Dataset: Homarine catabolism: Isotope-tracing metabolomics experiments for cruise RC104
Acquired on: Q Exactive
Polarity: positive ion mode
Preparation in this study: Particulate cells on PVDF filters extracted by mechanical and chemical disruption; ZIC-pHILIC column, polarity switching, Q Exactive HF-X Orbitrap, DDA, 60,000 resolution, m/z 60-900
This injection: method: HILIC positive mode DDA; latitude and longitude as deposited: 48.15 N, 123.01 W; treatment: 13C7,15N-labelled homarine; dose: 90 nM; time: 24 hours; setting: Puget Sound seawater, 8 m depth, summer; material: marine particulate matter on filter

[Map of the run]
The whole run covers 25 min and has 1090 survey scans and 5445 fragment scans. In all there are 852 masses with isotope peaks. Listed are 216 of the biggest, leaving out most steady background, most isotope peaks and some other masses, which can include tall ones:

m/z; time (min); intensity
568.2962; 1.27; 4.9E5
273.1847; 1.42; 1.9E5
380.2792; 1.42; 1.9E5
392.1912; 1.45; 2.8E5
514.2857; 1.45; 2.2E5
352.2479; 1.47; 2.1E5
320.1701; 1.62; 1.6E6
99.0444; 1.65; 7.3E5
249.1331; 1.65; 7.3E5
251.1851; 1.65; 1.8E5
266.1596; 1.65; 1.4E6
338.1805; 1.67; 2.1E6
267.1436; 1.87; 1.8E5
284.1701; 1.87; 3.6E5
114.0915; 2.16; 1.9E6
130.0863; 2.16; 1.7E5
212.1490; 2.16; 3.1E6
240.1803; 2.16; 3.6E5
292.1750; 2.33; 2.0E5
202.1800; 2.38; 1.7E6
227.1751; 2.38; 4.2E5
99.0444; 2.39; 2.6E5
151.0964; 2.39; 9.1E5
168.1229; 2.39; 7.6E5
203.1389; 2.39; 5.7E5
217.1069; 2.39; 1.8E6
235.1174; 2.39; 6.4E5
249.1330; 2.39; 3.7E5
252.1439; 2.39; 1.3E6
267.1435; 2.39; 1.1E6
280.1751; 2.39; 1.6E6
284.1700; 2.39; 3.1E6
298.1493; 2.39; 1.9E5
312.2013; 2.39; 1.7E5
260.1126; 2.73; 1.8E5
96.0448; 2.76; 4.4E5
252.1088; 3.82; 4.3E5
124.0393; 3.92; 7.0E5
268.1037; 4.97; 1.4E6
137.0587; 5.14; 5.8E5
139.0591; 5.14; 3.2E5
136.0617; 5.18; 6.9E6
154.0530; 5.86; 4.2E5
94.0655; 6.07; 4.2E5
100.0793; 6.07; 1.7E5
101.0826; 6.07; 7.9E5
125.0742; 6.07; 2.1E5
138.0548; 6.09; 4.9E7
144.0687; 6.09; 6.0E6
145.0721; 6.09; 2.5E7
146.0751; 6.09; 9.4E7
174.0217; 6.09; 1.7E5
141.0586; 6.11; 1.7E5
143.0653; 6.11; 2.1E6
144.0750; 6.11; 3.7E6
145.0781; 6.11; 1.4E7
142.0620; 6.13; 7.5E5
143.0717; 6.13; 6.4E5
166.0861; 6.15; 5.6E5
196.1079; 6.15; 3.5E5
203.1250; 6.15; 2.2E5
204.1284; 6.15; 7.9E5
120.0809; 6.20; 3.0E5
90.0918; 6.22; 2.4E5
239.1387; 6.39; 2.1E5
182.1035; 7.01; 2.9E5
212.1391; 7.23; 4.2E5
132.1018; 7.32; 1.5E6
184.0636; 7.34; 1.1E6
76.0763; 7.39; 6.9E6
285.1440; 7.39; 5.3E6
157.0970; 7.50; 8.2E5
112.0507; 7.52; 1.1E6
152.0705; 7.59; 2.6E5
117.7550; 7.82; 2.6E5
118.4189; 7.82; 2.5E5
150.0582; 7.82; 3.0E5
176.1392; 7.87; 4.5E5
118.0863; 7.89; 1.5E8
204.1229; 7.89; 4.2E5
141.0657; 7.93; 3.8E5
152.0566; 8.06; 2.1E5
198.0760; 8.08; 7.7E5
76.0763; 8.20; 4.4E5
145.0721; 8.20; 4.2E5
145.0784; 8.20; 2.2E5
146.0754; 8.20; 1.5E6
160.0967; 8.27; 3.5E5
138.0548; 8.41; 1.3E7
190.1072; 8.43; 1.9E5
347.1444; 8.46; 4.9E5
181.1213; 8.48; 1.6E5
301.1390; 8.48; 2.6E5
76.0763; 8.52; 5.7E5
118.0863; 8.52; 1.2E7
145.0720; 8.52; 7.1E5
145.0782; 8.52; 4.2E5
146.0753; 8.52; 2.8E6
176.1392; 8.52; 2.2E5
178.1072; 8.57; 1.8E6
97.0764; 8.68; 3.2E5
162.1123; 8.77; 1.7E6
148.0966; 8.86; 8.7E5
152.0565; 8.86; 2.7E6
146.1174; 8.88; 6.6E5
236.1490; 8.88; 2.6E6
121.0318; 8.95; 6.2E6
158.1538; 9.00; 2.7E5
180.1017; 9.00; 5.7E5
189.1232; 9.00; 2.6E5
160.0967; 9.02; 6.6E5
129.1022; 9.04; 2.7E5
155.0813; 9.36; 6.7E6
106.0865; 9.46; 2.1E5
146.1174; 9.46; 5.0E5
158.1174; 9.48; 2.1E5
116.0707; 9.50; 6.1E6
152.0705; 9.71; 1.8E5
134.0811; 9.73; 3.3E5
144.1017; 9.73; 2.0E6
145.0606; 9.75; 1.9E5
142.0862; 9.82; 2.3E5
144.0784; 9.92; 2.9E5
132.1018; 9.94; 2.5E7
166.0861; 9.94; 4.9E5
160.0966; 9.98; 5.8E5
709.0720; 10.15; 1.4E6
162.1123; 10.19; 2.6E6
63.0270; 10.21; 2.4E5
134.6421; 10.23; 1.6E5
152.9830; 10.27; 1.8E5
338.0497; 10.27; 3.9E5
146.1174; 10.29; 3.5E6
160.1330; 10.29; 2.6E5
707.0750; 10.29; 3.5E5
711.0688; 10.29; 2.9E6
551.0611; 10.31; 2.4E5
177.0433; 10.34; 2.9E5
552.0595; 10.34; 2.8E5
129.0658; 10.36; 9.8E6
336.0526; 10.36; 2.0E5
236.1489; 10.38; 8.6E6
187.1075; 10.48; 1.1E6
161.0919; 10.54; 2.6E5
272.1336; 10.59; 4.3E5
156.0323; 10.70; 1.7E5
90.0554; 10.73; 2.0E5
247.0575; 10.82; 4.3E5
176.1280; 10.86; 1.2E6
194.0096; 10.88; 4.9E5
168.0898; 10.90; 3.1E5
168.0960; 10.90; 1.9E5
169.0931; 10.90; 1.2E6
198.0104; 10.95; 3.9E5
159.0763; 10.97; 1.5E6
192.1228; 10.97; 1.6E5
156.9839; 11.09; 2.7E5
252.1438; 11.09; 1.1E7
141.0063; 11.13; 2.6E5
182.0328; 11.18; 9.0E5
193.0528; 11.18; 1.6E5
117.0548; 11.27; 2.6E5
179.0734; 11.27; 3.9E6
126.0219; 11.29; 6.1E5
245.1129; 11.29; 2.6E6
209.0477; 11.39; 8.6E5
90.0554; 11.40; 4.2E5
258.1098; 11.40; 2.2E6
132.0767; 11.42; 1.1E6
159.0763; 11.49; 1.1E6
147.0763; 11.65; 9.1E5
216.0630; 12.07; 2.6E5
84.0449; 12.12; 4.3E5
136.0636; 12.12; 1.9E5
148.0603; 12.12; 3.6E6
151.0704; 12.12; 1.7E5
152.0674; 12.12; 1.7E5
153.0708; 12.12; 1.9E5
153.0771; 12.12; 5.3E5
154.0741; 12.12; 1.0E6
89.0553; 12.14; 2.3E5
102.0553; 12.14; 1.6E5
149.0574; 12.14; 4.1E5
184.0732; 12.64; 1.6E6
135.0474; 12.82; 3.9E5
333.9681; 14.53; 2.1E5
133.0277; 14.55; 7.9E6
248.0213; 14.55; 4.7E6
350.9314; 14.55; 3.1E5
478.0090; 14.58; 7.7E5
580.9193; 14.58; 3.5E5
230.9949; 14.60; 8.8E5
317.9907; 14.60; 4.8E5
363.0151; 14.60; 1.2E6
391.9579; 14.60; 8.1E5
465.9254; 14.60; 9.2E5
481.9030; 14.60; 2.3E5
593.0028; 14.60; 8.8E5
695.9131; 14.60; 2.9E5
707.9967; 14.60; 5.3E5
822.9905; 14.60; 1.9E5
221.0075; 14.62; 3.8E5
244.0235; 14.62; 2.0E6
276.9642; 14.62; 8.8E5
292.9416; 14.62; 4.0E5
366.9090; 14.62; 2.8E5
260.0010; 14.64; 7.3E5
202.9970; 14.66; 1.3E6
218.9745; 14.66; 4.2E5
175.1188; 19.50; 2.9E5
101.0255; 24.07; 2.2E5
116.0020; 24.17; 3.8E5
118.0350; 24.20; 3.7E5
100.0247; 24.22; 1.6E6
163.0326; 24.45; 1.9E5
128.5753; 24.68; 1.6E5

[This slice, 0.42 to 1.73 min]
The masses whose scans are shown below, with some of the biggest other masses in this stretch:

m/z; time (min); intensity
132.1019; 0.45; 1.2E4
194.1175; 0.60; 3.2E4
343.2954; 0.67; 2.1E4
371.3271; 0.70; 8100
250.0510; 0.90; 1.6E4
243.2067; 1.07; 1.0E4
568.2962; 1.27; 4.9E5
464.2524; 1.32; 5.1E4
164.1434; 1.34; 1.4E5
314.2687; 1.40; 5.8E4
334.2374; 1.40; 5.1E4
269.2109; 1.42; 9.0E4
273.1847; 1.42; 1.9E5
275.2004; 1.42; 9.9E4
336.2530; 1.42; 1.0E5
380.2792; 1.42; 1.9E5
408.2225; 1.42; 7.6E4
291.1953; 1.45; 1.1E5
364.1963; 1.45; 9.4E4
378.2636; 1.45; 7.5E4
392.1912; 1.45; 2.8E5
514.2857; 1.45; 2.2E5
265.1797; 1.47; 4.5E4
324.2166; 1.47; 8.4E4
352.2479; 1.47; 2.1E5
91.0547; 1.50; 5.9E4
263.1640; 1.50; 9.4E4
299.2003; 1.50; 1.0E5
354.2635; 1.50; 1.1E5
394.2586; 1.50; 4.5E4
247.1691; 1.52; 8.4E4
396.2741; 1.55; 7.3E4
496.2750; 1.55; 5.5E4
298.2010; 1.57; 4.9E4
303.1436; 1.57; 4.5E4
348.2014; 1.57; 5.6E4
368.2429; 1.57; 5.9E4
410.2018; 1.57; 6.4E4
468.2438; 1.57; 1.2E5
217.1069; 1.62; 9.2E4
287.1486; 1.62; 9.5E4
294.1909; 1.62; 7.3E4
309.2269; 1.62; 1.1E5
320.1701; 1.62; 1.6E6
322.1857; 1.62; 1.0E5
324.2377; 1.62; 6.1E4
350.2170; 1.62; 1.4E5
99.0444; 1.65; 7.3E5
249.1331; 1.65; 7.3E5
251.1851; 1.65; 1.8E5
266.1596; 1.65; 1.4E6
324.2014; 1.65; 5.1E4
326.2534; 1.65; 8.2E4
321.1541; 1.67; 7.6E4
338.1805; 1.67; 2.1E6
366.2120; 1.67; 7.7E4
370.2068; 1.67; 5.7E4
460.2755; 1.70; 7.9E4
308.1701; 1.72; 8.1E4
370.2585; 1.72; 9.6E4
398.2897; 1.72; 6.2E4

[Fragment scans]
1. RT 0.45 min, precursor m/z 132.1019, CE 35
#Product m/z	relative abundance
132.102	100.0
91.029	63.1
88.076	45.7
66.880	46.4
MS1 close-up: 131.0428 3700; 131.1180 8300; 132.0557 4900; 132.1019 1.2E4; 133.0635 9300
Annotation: Tentative composition C6H14NO2+.

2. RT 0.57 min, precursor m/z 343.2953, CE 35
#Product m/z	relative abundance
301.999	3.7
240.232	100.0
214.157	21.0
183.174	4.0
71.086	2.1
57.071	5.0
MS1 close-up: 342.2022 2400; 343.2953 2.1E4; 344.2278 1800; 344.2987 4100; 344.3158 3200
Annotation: Composition C19H39N2O3+; not identified further. (p = 1.00). Class: Carboxylic acids and derivatives.
Assigned peaks: m/z 240.232 C15H30NO+; m/z 57.071 C4H9+

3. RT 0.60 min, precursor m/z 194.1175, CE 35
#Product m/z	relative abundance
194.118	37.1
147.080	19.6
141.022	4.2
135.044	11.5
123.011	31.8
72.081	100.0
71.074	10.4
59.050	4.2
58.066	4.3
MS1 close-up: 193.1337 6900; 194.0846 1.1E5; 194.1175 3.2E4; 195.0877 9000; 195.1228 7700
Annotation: Composition C11H16NO2+; not identified further. (p = 1.00).
Assigned peaks: m/z 194.118 C11H16NO2+ precursor; m/z 147.080 C10H11O+ (CH5NO lost); m/z 135.044 C8H7O2+ (C3H9N lost); m/z 72.081 C4H10N+; m/z 59.050 C3H7O+; m/z 58.066 C3H8N+

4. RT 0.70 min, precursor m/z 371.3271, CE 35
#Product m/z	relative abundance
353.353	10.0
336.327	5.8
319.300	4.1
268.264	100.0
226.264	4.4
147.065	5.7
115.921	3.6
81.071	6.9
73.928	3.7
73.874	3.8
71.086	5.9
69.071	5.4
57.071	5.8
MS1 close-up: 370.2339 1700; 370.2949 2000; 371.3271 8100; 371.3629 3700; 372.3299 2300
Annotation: Composition C21H43N2O3+; not identified further. (p = 1.00).
Assigned peaks: m/z 268.264 C17H34NO+; m/z 81.071 C6H9+; m/z 71.086 C5H11+; m/z 69.071 C5H9+; m/z 57.071 C4H9+

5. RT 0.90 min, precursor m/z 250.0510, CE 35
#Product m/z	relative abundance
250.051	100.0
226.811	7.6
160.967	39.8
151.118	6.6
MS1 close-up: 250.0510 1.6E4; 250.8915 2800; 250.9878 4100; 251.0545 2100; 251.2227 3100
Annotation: Composition C7H17KNO4S+; not identified further. Another ion of the same compound would help confirm this. (p = 0.95).
Assigned peaks: m/z 250.051 C7H17KNO4S+ precursor; m/z 160.967 C3H6KO3S+ (C4H11NO lost)

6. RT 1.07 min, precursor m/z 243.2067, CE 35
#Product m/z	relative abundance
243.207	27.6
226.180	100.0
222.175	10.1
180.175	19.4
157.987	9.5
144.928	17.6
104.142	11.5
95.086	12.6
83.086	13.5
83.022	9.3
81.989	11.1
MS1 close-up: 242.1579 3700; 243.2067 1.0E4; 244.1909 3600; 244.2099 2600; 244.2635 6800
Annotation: Composition C13H27N2O2+; not identified further. (p = 0.99).
Assigned peaks: m/z 243.207 C13H27N2O2+ precursor; m/z 226.180 C13H24NO2+ (NH3 lost); m/z 180.175 C12H22N+ (CH5NO2 lost); m/z 95.086 C7H11+; m/z 83.086 C6H11+

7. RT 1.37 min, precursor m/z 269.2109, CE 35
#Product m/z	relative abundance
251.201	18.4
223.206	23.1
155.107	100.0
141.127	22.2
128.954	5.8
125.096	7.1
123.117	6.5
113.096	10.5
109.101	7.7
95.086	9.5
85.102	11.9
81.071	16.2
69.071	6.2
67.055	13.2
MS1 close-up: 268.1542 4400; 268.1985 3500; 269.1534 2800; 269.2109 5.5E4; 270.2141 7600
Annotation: Composition C16H29O3+; not identified further. (p = 0.99).
Assigned peaks: m/z 251.201 C16H27O2+ (H2O lost); m/z 223.206 C15H27O+ (CH2O2 lost); m/z 155.107 C9H15O2+; m/z 141.127 C9H17O+; m/z 125.096 C8H13O+; m/z 123.117 C9H15+; m/z 113.096 C7H13O+; m/z 109.101 C8H13+; m/z 95.086 C7H11+; m/z 85.102 C6H13+; m/z 81.071 C6H9+; m/z 69.071 C5H9+; m/z 67.055 C5H7+

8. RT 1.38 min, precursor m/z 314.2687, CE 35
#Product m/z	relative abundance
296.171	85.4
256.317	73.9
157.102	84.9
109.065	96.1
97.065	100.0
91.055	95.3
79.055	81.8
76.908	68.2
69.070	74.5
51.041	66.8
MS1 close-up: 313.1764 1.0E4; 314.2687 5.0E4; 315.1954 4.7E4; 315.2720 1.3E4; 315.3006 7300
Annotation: Composition C18H36NO3+; not identified further. (p = 1.00).
Assigned peaks: m/z 157.102 C12H13+; m/z 109.065 C7H9O+; m/z 97.065 C6H9O+; m/z 91.055 C7H7+; m/z 79.055 C6H7+; m/z 69.070 C5H9+

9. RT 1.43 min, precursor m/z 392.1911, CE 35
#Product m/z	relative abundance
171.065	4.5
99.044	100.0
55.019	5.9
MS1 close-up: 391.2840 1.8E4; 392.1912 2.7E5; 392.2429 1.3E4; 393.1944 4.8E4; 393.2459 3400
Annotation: Ion C17H30NO9+, likely [M+NH4]+ of C17H26O9; structure open. (p = 0.95). Class: Carboxylic acids and derivatives.
Assigned peaks: m/z 171.065 C8H11O4+; m/z 99.044 C5H7O2+; m/z 55.019 C3H3O+
Possible structures for C17H26O9 [M+NH4]+ (probability): 17% C=CC(=O)OCCOCCOCCOCCOC(=O)CCOC(=O)C=C (in silico); 83% something else

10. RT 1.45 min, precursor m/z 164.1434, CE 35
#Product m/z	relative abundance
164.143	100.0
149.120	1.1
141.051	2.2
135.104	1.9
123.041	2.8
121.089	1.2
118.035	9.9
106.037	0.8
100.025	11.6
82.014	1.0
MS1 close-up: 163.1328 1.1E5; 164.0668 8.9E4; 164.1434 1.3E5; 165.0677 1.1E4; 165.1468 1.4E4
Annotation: Tentative composition C11H18N+.

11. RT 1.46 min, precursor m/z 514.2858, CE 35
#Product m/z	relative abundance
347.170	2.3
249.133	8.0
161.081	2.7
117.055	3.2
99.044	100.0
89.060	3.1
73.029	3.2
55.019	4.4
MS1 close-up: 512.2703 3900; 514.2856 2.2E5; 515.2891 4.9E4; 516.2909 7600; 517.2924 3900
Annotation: Ion C22H44NO12+, likely [M+NH4]+ of C22H40O12; structure open. (p = 0.95). Class: Carboxylic acids and derivatives.
Assigned peaks: m/z 249.133 C11H21O6+; m/z 99.044 C5H7O2+; m/z 55.019 C3H3O+
Possible structures for C22H40O12 [M+NH4]+ (probability): 6% C=CC(=O)OCCOCCOCCOCCOCCOCCOCCOCCOCCC(=O)O; 5% O=C1CCOCCOCCOCCOCCOC(=O)CCOCCOCCOCCOCCO1 (in silico); 89% something else

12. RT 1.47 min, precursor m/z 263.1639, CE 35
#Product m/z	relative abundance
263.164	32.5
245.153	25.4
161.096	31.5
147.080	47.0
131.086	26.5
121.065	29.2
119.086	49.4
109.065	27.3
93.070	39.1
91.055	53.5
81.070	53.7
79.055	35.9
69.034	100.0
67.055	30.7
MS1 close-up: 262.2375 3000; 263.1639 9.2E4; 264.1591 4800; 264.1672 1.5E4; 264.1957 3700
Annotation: Composition C16H23O3+; not identified further. (p = 1.00).
Assigned peaks: m/z 263.164 C16H23O3+ precursor; m/z 245.153 C16H21O2+ (H2O lost); m/z 161.096 C11H13O+; m/z 147.080 C10H11O+; m/z 131.086 C10H11+; m/z 121.065 C8H9O+; m/z 119.086 C9H11+; m/z 109.065 C7H9O+; m/z 93.070 C7H9+; m/z 91.055 C7H7+; m/z 81.070 C6H9+; m/z 79.055 C6H7+; m/z 69.034 C4H5O+; m/z 67.055 C5H7+

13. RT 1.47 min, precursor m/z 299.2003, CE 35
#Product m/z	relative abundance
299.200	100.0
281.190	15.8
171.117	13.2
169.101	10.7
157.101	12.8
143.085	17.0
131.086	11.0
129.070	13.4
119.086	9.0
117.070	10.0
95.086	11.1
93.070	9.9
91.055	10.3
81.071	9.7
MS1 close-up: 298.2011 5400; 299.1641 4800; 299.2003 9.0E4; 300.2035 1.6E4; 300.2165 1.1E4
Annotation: Composition C20H27O2+; not identified further. (p = 1.00).
Assigned peaks: m/z 299.200 C20H27O2+ precursor; m/z 281.190 C20H25O+ (H2O lost); m/z 171.117 C13H15+; m/z 169.101 C13H13+; m/z 157.101 C12H13+; m/z 143.085 C11H11+; m/z 131.086 C10H11+; m/z 129.070 C10H9+; m/z 119.086 C9H11+; m/z 117.070 C9H9+; m/z 95.086 C7H11+; m/z 93.070 C7H9+; m/z 91.055 C7H7+; m/z 81.071 C6H9+

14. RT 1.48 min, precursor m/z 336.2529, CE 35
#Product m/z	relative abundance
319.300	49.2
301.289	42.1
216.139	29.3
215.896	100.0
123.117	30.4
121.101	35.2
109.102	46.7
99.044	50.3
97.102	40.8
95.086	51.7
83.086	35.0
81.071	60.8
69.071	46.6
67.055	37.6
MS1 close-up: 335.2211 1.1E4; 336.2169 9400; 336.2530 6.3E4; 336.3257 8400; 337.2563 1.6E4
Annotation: Tentative composition C20H34NO3+. (p = 0.83).
Assigned peaks: m/z 123.117 C9H15+; m/z 121.101 C9H13+; m/z 109.102 C8H13+; m/z 99.044 C5H7O2+; m/z 97.102 C7H13+; m/z 95.086 C7H11+; m/z 83.086 C6H11+; m/z 81.071 C6H9+; m/z 69.071 C5H9+; m/z 67.055 C5H7+

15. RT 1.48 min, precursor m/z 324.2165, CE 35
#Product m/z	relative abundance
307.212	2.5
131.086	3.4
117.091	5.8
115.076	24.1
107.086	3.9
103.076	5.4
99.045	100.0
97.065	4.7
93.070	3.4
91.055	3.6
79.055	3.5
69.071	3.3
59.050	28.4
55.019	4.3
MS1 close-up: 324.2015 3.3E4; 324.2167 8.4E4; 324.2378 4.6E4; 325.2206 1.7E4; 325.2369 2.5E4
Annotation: Composition C18H30NO4+; not identified further. (p = 0.98).
Assigned peaks: m/z 117.091 C6H13O2+; m/z 115.076 C6H11O2+; m/z 103.076 C5H11O2+; m/z 99.045 C5H7O2+; m/z 97.065 C6H9O+; m/z 59.050 C3H7O+; m/z 55.019 C3H3O+

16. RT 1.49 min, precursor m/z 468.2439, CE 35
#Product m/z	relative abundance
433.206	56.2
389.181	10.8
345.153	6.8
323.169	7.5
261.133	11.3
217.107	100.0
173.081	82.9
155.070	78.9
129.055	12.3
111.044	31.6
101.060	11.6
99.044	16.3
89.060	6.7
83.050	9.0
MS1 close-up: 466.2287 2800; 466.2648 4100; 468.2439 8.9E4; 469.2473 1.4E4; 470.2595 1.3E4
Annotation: Ion C20H38NO11+, likely [M+NH4]+ of C20H34O11; structure open. (p = 0.95). Class: Carboxylic acids and derivatives.
Assigned peaks: m/z 389.181 C18H29O9+; m/z 261.133 C12H21O6+; m/z 217.107 C10H17O5+; m/z 173.081 C8H13O4+; m/z 155.070 C8H11O3+; m/z 129.055 C6H9O3+; m/z 111.044 C6H7O2+; m/z 101.060 C5H9O2+; m/z 99.044 C5H7O2+; m/z 89.060 C4H9O2+; m/z 83.050 C5H7O+
Possible structures for C20H34O11 [M+NH4]+ (probability): 7% O=C(O)CCCCC(=O)OCCOCCOCCOCCOC(=O)CCCCC(=O)O; 5% O=C(CCCCC(=O)OCCOCCOC(=O)CCCCC(=O)OCCO)OCCO (in silico); 88% something else

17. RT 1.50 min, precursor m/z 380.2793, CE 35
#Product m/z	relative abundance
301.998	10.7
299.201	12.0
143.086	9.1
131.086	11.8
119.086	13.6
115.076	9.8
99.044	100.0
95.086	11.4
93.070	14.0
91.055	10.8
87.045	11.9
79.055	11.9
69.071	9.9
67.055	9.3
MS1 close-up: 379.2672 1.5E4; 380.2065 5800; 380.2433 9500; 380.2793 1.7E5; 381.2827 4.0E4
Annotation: Tentative composition C22H38NO4+. (p = 0.89).
Assigned peaks: m/z 299.201 C20H27O2+; m/z 143.086 C11H11+; m/z 131.086 C10H11+; m/z 119.086 C9H11+; m/z 115.076 C6H11O2+; m/z 99.044 C5H7O2+; m/z 95.086 C7H11+; m/z 93.070 C7H9+; m/z 91.055 C7H7+; m/z 87.045 C4H7O2+; m/z 79.055 C6H7+; m/z 69.071 C5H9+; m/z 67.055 C5H7+

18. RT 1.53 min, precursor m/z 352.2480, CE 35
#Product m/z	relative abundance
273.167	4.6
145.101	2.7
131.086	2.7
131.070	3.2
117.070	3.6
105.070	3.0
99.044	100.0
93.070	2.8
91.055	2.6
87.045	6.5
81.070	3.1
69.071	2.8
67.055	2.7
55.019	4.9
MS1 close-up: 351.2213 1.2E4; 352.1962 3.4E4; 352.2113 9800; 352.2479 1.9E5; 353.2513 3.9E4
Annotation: Composition C20H34NO4+; not identified further. (p = 1.00).
Assigned peaks: m/z 99.044 C5H7O2+; m/z 87.045 C4H7O2+; m/z 55.019 C3H3O+

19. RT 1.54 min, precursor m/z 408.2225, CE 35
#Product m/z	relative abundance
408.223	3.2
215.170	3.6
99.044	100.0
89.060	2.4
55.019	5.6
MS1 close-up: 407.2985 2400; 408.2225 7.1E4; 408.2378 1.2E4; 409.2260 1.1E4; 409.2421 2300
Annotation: Tentatively C=CC(=O)OCCOCCOCCOCCOCCOCCOC(=O)C=C (C18H30O9, [M+NH4]+). (p = 0.63).
Assigned peaks: m/z 408.223 C18H34NO9+ precursor; m/z 99.044 C5H7O2+; m/z 55.019 C3H3O+
Possible structures for C18H30O9 [M+NH4]+ (probability): 63% C=CC(=O)OCCOCCOCCOCCOCCOCCOC(=O)C=C; 5% C=CC(=O)OC(C)OCCOCCOCCOCCOC(C)OC(=O)C=C; 32% something else

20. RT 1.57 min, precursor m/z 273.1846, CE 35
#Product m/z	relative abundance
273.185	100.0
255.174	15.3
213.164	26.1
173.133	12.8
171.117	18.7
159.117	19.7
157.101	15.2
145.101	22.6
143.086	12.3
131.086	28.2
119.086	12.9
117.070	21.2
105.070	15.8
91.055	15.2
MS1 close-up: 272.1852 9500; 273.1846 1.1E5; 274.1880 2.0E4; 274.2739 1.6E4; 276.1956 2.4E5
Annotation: Composition C18H25O2+; not identified further. (p = 1.00).
Assigned peaks: m/z 273.185 C18H25O2+ precursor; m/z 255.174 C18H23O+ (H2O lost); m/z 213.164 C16H21+ (C2H4O2 lost); m/z 173.133 C13H17+; m/z 171.117 C13H15+; m/z 159.117 C12H15+; m/z 157.101 C12H13+; m/z 145.101 C11H13+; m/z 143.086 C11H11+; m/z 131.086 C10H11+; m/z 119.086 C9H11+; m/z 117.070 C9H9+; m/z 105.070 C8H9+; m/z 91.055 C7H7+

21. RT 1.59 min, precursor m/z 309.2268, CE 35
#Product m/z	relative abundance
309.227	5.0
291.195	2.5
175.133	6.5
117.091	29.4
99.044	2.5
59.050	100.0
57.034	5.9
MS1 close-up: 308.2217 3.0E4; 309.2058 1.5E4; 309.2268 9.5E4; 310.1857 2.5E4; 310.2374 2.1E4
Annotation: Ion C15H33O6+, likely [M+H]+ of C15H32O6; structure open. (p = 0.99). Class: Organooxygen compounds.
Assigned peaks: m/z 309.227 C15H33O6+ precursor; m/z 175.133 C9H19O3+; m/z 117.091 C6H13O2+; m/z 59.050 C3H7O+; m/z 57.034 C3H5O+
Possible structures for C15H32O6 [M+H]+ (probability): 28% PPG (5), CC(O)COC(C)COC(C)COC(C)COC(C)CO; 8% CC(O)COCC(C)OC(C)COCC(C)OC(C)CO; 4% CC(O)COC(C)COCC(C)OCC(C)OCC(C)O; 3% OCCCOCCCOCCCOCCCOCCCO; 57% something else

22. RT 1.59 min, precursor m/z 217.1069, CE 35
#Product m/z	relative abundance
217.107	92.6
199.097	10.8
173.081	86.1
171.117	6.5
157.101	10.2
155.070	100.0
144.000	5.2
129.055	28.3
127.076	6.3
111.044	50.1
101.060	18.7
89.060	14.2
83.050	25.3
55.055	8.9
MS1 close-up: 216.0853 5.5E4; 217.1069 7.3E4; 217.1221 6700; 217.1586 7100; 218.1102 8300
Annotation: Comes out with scan 16, which has this ion among its fragments, so it may be a piece broken off in the ion source. Without that clue: Composition C10H17O5+; not identified further. (p = 0.99).
Assigned peaks: m/z 217.107 C10H17O5+ precursor; m/z 199.097 C10H15O4+ (H2O lost); m/z 173.081 C8H13O4+ (C2H4O lost); m/z 155.070 C8H11O3+ (C2H6O2 lost); m/z 129.055 C6H9O3+ (C4H8O2 lost); m/z 127.076 C7H11O2+ (C3H6O3 lost); m/z 111.044 C6H7O2+; m/z 101.060 C5H9O2+; m/z 89.060 C4H9O2+; m/z 83.050 C5H7O+; m/z 55.055 C4H7+

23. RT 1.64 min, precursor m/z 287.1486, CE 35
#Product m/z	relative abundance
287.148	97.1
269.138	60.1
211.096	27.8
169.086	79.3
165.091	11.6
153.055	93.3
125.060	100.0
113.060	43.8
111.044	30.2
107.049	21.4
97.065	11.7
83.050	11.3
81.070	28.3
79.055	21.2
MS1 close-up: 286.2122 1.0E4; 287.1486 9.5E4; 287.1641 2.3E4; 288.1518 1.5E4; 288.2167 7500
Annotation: Composition C14H23O6+; not identified further. (p = 0.98).
Assigned peaks: m/z 287.148 C14H23O6+ precursor; m/z 269.138 C14H21O5+ (H2O lost); m/z 211.096 C11H15O4+ (C3H8O2 lost); m/z 169.086 C9H13O3+; m/z 165.091 C10H13O2+; m/z 153.055 C8H9O3+; m/z 125.060 C7H9O2+; m/z 113.060 C6H9O2+; m/z 111.044 C6H7O2+; m/z 107.049 C7H7O+; m/z 97.065 C6H9O+; m/z 83.050 C5H7O+; m/z 81.070 C6H9+; m/z 79.055 C6H7+

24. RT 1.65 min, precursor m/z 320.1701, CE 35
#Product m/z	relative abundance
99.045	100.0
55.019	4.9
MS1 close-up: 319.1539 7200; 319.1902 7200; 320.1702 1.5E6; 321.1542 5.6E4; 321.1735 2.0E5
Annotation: Composition C14H26NO7+; not identified further. (p = 0.99).
Assigned peaks: m/z 99.045 C5H7O2+; m/z 55.019 C3H3O+

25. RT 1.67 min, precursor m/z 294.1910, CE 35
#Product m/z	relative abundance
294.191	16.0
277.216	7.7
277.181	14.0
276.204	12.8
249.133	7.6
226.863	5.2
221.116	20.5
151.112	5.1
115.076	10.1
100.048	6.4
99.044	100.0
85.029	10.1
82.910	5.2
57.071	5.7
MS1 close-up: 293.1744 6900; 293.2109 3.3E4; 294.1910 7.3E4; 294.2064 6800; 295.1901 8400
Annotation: Ion C13H28NO6+, likely [M+NH4]+ of C13H24O6; structure open. A better scan would help confirm this. (p = 0.79).
Assigned peaks: m/z 294.191 C13H28NO6+ precursor; m/z 249.133 C11H21O6+ (C2H7N lost); m/z 151.112 C10H15O+; m/z 115.076 C6H11O2+; m/z 99.044 C5H7O2+; m/z 85.029 C4H5O2+; m/z 57.071 C4H9+

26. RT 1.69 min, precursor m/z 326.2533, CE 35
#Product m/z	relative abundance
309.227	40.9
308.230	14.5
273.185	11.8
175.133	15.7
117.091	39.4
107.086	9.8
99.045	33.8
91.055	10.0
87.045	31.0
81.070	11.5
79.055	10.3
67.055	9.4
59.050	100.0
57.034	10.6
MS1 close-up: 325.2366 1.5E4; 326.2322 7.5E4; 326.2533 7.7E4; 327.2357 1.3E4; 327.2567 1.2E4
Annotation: Comes out with scan 21, and the two masses fit one molecule, C15H32O6, as [M+H]+ there and [M+NH4]+ here. The ion is then C15H36NO6+.
Assigned peaks: m/z 309.227 C15H33O6+ (NH3 lost); m/z 175.133 C9H19O3+; m/z 117.091 C6H13O2+; m/z 107.086 C8H11+; m/z 99.045 C5H7O2+; m/z 91.055 C7H7+; m/z 87.045 C4H7O2+; m/z 81.070 C6H9+; m/z 79.055 C6H7+; m/z 67.055 C5H7+; m/z 59.050 C3H7O+; m/z 57.034 C3H5O+
Possible structures for C15H32O6 [M+NH4]+ (probability): 9% OCCCOCCCOCCCOCCCOCCCO; 8% PPG (5), CC(O)COC(C)COC(C)COC(C)COC(C)CO; 83% something else

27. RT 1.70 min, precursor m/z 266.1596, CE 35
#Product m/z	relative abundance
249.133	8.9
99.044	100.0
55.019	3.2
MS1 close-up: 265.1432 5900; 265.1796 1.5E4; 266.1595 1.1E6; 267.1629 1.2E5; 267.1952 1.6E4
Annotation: Composition C11H24NO6+; not identified further. (p = 0.99).
Assigned peaks: m/z 249.133 C11H21O6+ (NH3 lost); m/z 99.044 C5H7O2+

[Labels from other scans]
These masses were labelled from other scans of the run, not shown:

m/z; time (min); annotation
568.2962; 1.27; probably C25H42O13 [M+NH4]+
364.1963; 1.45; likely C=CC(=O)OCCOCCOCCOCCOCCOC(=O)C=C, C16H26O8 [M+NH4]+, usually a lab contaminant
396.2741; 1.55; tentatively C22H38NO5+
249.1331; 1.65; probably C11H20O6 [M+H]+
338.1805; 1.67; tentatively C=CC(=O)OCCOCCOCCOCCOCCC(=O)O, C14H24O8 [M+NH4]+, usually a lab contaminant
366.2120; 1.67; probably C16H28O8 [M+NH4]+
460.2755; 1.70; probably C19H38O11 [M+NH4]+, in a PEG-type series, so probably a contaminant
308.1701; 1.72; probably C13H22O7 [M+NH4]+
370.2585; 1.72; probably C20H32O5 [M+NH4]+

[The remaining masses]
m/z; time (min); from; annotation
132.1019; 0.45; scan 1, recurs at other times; tentatively C6H14NO2+ (perhaps background, or a peak's tail)
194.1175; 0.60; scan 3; C11H16NO2+
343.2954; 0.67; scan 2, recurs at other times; C19H39N2O3+ (perhaps background, or a peak's tail)
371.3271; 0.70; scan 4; C21H43N2O3+
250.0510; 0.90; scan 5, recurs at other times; probably C7H17KNO4S+ (perhaps background, or a peak's tail)
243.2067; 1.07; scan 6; C13H27N2O2+
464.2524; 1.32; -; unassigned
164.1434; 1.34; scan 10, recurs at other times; tentatively C11H18N+ (perhaps background, or a peak's tail)
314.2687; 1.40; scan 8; C18H36NO3+
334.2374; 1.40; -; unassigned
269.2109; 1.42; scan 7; C16H29O3+
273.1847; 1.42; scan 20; C18H25O2+
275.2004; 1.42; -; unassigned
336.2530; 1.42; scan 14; tentatively C20H34NO3+
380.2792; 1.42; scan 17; tentatively C22H38NO4+
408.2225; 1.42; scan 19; tentatively C=CC(=O)OCCOCCOCCOCCOCCOCCOC(=O)C=C, C18H30O9 [M+NH4]+, usually a lab contaminant
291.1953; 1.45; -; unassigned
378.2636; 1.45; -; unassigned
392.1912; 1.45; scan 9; probably C17H26O9 [M+NH4]+
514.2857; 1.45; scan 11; probably C22H40O12 [M+NH4]+
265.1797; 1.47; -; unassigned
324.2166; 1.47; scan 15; C18H30NO4+
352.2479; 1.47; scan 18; C20H34NO4+
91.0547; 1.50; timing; probably an in-source fragment of the molecule that gives 380.2792 (tentatively C22H38NO4+)
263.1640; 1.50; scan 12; C16H23O3+
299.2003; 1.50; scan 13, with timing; C20H27O2+, probably an in-source fragment of the molecule that gives 380.2792 (tentatively C22H38NO4+)
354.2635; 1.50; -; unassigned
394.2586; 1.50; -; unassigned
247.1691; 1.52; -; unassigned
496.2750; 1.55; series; probably a PEG-type polymer or detergent, in a series 44.026 Da apart in neutral mass
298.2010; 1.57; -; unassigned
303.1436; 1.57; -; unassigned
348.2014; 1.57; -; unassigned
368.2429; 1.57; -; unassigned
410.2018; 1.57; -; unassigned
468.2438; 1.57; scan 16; probably C20H34O11 [M+NH4]+
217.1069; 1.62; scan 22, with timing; C10H17O5+, probably an in-source fragment of the molecule that gives 468.2438 (C20H34O11)
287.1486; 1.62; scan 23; C14H23O6+
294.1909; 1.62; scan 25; probably C13H24O6 [M+NH4]+
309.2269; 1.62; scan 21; probably C15H32O6 [M+H]+
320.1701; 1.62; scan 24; C14H26NO7+, in a PEG-type series, so probably a contaminant
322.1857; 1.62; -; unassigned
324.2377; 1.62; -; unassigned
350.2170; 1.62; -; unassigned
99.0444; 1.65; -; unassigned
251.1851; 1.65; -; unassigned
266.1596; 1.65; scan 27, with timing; probably [M+NH4]+ of the molecule that gives 249.1331 (C11H20O6)
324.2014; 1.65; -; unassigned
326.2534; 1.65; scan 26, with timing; probably [M+NH4]+ of the molecule that gives 309.2269 (C15H32O6)
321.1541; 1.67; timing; probably [M+H]+ of the molecule that gives 338.1805 (tentatively C=CC(=O)OCCOCCOCCOCCOCCC(=O)O), usually a lab contaminant
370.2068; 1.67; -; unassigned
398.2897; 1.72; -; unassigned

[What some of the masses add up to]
- At 1.57 min, 2 masses probably come from one molecule, C20H34O11: 468.2438 [M+NH4]+ and 217.1069 fragment.
- At 1.62 min, 2 masses probably come from one molecule, C15H32O6: 309.2269 [M+H]+ and 326.2534 [M+NH4]+.
- At 1.65 min, 2 masses probably come from one molecule, C11H20O6: 249.1331 [M+H]+ and 266.1596 [M+NH4]+.
- At 1.67 min, 2 masses probably come from one molecule, tentatively C=CC(=O)OCCOCCOCCOCCOCCC(=O)O (C14H24O8), usually a lab contaminant: 338.1805 [M+NH4]+ and 321.1541 [M+H]+.